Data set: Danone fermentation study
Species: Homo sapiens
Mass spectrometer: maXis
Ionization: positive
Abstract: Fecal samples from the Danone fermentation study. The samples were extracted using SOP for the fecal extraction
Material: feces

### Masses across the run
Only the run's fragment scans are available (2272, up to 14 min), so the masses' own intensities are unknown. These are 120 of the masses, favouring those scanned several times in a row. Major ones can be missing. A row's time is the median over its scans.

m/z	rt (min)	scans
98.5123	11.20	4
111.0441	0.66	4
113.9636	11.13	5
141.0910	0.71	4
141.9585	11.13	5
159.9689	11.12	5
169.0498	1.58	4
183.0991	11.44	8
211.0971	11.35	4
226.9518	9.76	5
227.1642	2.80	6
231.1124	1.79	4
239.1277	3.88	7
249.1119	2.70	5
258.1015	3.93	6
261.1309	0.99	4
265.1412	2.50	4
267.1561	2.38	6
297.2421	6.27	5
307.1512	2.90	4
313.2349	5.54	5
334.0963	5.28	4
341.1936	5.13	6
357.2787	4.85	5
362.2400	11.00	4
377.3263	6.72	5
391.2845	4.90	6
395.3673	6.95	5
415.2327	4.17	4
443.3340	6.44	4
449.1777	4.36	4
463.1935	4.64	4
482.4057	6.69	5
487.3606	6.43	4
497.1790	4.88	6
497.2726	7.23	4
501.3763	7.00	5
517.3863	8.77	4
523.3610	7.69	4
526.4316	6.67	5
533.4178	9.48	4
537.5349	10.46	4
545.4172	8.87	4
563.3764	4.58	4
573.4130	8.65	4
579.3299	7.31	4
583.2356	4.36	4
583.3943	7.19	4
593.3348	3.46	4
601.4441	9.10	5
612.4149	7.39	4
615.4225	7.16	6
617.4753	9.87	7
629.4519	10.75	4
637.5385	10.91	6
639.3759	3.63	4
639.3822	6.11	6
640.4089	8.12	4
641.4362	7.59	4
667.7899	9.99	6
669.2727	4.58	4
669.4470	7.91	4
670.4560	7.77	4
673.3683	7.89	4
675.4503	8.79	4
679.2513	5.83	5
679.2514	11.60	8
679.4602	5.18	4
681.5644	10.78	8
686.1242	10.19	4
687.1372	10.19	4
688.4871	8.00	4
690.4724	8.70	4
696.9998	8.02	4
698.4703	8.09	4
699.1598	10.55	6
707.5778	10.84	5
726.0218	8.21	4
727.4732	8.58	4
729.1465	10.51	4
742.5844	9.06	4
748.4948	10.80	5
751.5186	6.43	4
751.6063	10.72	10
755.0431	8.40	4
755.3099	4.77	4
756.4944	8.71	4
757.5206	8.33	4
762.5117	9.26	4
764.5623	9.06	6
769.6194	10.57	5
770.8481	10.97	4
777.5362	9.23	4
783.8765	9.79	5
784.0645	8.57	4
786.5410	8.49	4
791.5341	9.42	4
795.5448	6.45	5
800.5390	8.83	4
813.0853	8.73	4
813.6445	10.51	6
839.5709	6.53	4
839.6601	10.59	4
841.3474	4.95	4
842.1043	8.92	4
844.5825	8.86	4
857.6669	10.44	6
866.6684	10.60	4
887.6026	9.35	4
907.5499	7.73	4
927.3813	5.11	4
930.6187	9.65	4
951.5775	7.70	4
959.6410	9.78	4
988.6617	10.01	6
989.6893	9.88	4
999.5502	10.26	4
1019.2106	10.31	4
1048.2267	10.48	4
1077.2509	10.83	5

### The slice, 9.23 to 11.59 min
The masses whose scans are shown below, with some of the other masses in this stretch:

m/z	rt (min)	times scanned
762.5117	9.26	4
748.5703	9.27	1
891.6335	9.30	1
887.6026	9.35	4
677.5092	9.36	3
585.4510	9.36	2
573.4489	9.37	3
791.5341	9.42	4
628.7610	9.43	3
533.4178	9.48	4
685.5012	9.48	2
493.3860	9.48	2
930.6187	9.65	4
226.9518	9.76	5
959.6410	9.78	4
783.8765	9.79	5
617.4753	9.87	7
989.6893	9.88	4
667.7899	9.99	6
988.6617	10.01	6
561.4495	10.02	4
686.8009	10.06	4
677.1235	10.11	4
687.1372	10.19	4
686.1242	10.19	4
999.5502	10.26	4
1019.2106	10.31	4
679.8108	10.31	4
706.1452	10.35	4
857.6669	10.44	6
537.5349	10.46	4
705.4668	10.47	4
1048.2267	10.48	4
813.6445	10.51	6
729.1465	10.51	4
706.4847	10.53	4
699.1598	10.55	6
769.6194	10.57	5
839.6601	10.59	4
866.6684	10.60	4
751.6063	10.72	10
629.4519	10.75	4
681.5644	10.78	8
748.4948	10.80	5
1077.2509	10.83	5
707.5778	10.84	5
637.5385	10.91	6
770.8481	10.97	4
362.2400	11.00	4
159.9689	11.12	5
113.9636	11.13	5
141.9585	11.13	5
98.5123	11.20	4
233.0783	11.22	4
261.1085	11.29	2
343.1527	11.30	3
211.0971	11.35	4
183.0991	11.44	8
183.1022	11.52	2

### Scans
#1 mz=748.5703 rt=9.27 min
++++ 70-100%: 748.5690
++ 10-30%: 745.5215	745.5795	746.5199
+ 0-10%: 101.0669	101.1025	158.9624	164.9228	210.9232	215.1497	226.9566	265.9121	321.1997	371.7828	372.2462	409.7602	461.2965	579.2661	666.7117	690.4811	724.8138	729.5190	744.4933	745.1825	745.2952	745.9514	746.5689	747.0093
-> Best ion formula, uncertain: C42H79NNaO8+. This ion alone may not settle the call.

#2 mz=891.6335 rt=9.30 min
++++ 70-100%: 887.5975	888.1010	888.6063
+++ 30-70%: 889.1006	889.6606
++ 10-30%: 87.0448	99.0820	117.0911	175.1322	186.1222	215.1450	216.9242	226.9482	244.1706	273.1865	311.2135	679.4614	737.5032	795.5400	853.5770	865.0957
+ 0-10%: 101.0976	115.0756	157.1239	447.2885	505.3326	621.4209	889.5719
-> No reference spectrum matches. No confident formula. Fragments with one fitting formula: 117.0911 C6H13O2+, 115.0756 C6H11O2+, 87.0448 C4H7O2+.

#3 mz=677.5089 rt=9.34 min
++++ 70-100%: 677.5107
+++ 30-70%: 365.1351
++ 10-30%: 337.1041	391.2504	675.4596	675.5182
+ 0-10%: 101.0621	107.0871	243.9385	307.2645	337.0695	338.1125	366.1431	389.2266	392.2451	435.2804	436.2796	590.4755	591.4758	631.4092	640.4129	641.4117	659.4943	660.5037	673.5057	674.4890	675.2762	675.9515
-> Best ion formula, uncertain: C37H70N2NaO7+. A better scan would help confirm this.

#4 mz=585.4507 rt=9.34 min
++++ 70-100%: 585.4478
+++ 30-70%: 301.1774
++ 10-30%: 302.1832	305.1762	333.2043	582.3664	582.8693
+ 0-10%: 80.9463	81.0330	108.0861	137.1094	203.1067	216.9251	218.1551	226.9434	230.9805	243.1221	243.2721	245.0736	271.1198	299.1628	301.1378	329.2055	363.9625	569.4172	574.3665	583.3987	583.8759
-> Best ion formula, uncertain: C37H61O5+.

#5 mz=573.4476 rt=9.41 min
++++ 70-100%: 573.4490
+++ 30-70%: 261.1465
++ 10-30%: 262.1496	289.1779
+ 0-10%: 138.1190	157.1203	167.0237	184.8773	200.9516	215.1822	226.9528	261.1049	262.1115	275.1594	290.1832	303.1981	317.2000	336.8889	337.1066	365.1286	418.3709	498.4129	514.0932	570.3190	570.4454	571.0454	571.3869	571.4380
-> Best ion formula, uncertain: C36H61O5+. A better scan would help confirm this.

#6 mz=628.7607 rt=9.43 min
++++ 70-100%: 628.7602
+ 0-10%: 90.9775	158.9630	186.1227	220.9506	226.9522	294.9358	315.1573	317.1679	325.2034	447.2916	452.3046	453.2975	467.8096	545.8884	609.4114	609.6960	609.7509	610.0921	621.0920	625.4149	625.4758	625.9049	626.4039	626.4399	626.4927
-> Reads as inorganic or metal-containing ion. A better scan would help confirm this.

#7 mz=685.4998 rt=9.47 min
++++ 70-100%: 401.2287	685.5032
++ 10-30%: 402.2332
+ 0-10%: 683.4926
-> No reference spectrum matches. Tentative formulas, best first: C37H69N2O9+ 0.11.

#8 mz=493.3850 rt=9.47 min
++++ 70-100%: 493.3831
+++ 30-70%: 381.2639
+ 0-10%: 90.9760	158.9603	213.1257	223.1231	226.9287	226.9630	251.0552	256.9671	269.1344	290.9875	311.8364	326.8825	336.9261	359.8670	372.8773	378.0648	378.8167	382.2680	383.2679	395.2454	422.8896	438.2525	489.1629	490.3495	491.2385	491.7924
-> Best ion formula, uncertain: C28H54NaO5+. A better scan would help confirm this.

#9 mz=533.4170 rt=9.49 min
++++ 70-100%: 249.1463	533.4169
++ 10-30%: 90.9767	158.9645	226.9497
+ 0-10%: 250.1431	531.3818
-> Best ion formula, uncertain: C31H58NaO5+.
Peaks:
- 533.4169 C31H58NaO5+ precursor
- 249.1463 C13H22NaO3+

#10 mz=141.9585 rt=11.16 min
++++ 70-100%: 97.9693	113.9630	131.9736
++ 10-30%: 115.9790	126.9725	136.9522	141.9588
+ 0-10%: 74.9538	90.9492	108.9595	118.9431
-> Reads as inorganic or metal-containing ion.

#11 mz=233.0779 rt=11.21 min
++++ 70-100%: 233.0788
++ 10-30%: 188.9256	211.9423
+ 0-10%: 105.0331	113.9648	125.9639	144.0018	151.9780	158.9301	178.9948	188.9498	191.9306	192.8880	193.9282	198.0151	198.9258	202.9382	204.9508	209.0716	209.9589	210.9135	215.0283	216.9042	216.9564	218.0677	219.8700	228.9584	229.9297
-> Best ion formula, uncertain: C11H14NaO4+. This ion alone may not settle the call.

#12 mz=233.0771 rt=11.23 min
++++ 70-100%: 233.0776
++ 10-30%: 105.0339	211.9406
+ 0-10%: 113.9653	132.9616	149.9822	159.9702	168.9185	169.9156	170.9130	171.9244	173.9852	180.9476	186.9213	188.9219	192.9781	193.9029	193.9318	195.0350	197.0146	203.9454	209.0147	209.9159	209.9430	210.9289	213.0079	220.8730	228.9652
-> Best ion formula, uncertain: C11H14NaO4+. This ion alone may not settle the call.

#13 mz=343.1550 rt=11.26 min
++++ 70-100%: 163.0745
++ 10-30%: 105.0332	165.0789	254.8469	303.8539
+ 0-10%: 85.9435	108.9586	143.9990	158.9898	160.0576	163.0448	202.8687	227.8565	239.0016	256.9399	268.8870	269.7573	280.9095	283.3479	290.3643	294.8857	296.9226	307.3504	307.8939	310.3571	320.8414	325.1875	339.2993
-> Likely Di(propylene glycol) dibenzoate, CC(COCC(C)OC(=O)c1ccccc1)OC(=O)c1ccccc1 or a close isomer (C20H22O5, [M+H]+).
Peaks:
- 163.0745 C10H11O2+
- 105.0332 C7H5O+
Structure candidates for C20H22O5 [M+H]+, most likely first:
- Di(propylene glycol) dibenzoate, CC(COCC(C)OC(=O)c1ccccc1)OC(=O)c1ccccc1: 0.42
- 3-(3-benzoyloxypropoxy)propyl benzoate, O=C(OCCCOCCCOC(=O)c1ccccc1)c1ccccc1: 0.06
- 2-(2-benzoyloxypropoxy)propyl benzoate, CC(COC(=O)c1ccccc1)OCC(C)OC(=O)c1ccccc1: 0.05
- not listed: 0.47

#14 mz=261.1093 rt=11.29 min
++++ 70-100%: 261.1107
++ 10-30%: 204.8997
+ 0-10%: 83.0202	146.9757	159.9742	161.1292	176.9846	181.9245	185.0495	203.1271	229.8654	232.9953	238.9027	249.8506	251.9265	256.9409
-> Best ion formula, uncertain: C13H18NaO4+. This ion alone may not settle the call.

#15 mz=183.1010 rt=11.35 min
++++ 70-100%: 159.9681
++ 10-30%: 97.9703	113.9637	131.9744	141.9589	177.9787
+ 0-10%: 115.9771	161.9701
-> Reads as inorganic or metal-containing ion.

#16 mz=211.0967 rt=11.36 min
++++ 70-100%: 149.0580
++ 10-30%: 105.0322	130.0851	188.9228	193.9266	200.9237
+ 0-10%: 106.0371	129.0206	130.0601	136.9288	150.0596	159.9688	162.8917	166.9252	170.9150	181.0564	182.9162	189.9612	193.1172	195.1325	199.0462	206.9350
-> Best ion formula, uncertain: C11H15O4+. Some main peaks are unassigned, so the spectrum may be mixed.

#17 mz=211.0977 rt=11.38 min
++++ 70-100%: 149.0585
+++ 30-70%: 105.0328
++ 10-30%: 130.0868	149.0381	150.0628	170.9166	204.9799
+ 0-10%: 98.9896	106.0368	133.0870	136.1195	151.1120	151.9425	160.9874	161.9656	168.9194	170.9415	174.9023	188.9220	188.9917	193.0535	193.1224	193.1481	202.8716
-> Ion formula C11H15O4+; adduct and structure open. A better scan would help confirm this.

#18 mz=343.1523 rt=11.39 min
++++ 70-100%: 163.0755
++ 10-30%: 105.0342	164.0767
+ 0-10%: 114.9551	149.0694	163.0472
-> [M+H]+ of C20H22O5; a weak lead is Di(propylene glycol) dibenzoate, CC(COCC(C)OC(=O)c1ccccc1)OC(=O)c1ccccc1 or something close to it. A better scan would help confirm this.
Peaks:
- 163.0755 C10H11O2+
- 105.0342 C7H5O+
Structure candidates for C20H22O5 [M+H]+, most likely first:
- Di(propylene glycol) dibenzoate, CC(COCC(C)OC(=O)c1ccccc1)OC(=O)c1ccccc1: 0.46
- 2-(2-benzoyloxypropoxy)propyl benzoate, CC(COC(=O)c1ccccc1)OCC(C)OC(=O)c1ccccc1: 0.06
- 3-(3-benzoyloxypropoxy)propyl benzoate, O=C(OCCCOCCCOC(=O)c1ccccc1)c1ccccc1: 0.05
- not listed: 0.43

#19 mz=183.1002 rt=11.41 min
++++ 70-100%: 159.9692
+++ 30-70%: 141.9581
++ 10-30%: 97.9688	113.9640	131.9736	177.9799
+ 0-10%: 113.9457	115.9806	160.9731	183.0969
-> Reads as inorganic or metal-containing ion.

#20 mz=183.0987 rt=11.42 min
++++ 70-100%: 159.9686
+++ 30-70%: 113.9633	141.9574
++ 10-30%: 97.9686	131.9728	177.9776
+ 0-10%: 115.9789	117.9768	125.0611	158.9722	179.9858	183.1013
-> Reads as inorganic or metal-containing ion.

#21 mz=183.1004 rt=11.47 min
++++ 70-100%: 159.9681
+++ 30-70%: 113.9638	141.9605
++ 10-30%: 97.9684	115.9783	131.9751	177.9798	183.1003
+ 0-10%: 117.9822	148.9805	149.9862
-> Reads as inorganic or metal-containing ion.

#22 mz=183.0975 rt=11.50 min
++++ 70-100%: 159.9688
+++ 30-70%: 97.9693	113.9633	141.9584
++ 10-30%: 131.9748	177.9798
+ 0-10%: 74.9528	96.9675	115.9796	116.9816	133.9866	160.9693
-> Reads as inorganic or metal-containing ion.

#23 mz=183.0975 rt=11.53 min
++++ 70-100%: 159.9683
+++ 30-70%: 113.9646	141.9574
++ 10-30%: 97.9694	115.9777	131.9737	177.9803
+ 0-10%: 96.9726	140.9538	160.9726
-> Reads as inorganic or metal-containing ion.

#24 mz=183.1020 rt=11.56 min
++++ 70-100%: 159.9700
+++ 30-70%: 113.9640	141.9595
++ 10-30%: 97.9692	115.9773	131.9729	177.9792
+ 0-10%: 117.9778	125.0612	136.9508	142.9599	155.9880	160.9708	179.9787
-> Reads as inorganic or metal-containing ion.

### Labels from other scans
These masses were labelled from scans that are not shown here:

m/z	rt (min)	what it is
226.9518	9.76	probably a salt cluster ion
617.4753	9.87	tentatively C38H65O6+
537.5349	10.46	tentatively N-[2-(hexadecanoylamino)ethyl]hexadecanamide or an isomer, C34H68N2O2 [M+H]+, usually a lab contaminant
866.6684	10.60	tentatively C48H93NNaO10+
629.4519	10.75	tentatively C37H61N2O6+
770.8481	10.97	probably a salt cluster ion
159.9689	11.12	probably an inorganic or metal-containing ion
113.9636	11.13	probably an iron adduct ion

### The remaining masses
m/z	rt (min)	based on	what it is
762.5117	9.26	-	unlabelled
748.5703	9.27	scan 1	tentatively C42H79NNaO8+
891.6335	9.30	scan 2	unlabelled
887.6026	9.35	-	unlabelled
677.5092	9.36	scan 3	tentatively C37H70N2NaO7+
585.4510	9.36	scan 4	tentatively C37H61O5+
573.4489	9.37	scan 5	tentatively C36H61O5+
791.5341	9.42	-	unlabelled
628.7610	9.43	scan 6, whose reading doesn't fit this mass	unlabelled
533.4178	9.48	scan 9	tentatively C31H58NaO5+
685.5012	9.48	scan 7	unlabelled
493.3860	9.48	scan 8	tentatively C28H54NaO5+
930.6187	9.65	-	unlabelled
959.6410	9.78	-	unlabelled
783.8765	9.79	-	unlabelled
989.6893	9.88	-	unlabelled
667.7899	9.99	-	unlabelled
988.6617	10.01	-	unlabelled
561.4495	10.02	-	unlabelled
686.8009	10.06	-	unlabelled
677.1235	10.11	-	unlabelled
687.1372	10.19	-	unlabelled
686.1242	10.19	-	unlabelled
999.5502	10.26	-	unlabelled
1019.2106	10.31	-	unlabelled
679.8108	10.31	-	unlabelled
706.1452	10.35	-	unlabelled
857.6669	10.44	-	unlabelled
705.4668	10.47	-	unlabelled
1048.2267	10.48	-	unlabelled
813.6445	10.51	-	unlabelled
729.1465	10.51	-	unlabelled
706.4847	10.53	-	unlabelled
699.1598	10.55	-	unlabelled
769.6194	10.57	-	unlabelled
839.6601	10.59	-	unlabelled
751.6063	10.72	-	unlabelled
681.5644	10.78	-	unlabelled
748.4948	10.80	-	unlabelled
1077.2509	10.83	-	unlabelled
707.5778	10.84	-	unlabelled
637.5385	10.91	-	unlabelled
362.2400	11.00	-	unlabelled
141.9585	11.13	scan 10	probably an inorganic or metal-containing ion
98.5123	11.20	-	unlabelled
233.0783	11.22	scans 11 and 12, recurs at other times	tentatively C11H14NaO4+ (perhaps background, or a peak's tail)
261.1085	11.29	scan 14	tentatively C13H18NaO4+
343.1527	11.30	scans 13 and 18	likely Di(propylene glycol) dibenzoate or an isomer, C20H22O5 [M+H]+, usually a lab contaminant
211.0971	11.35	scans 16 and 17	tentatively C11H15O4+ (the spectrum may be mixed)
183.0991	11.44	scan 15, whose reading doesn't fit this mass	unlabelled
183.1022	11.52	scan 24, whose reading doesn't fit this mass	unlabelled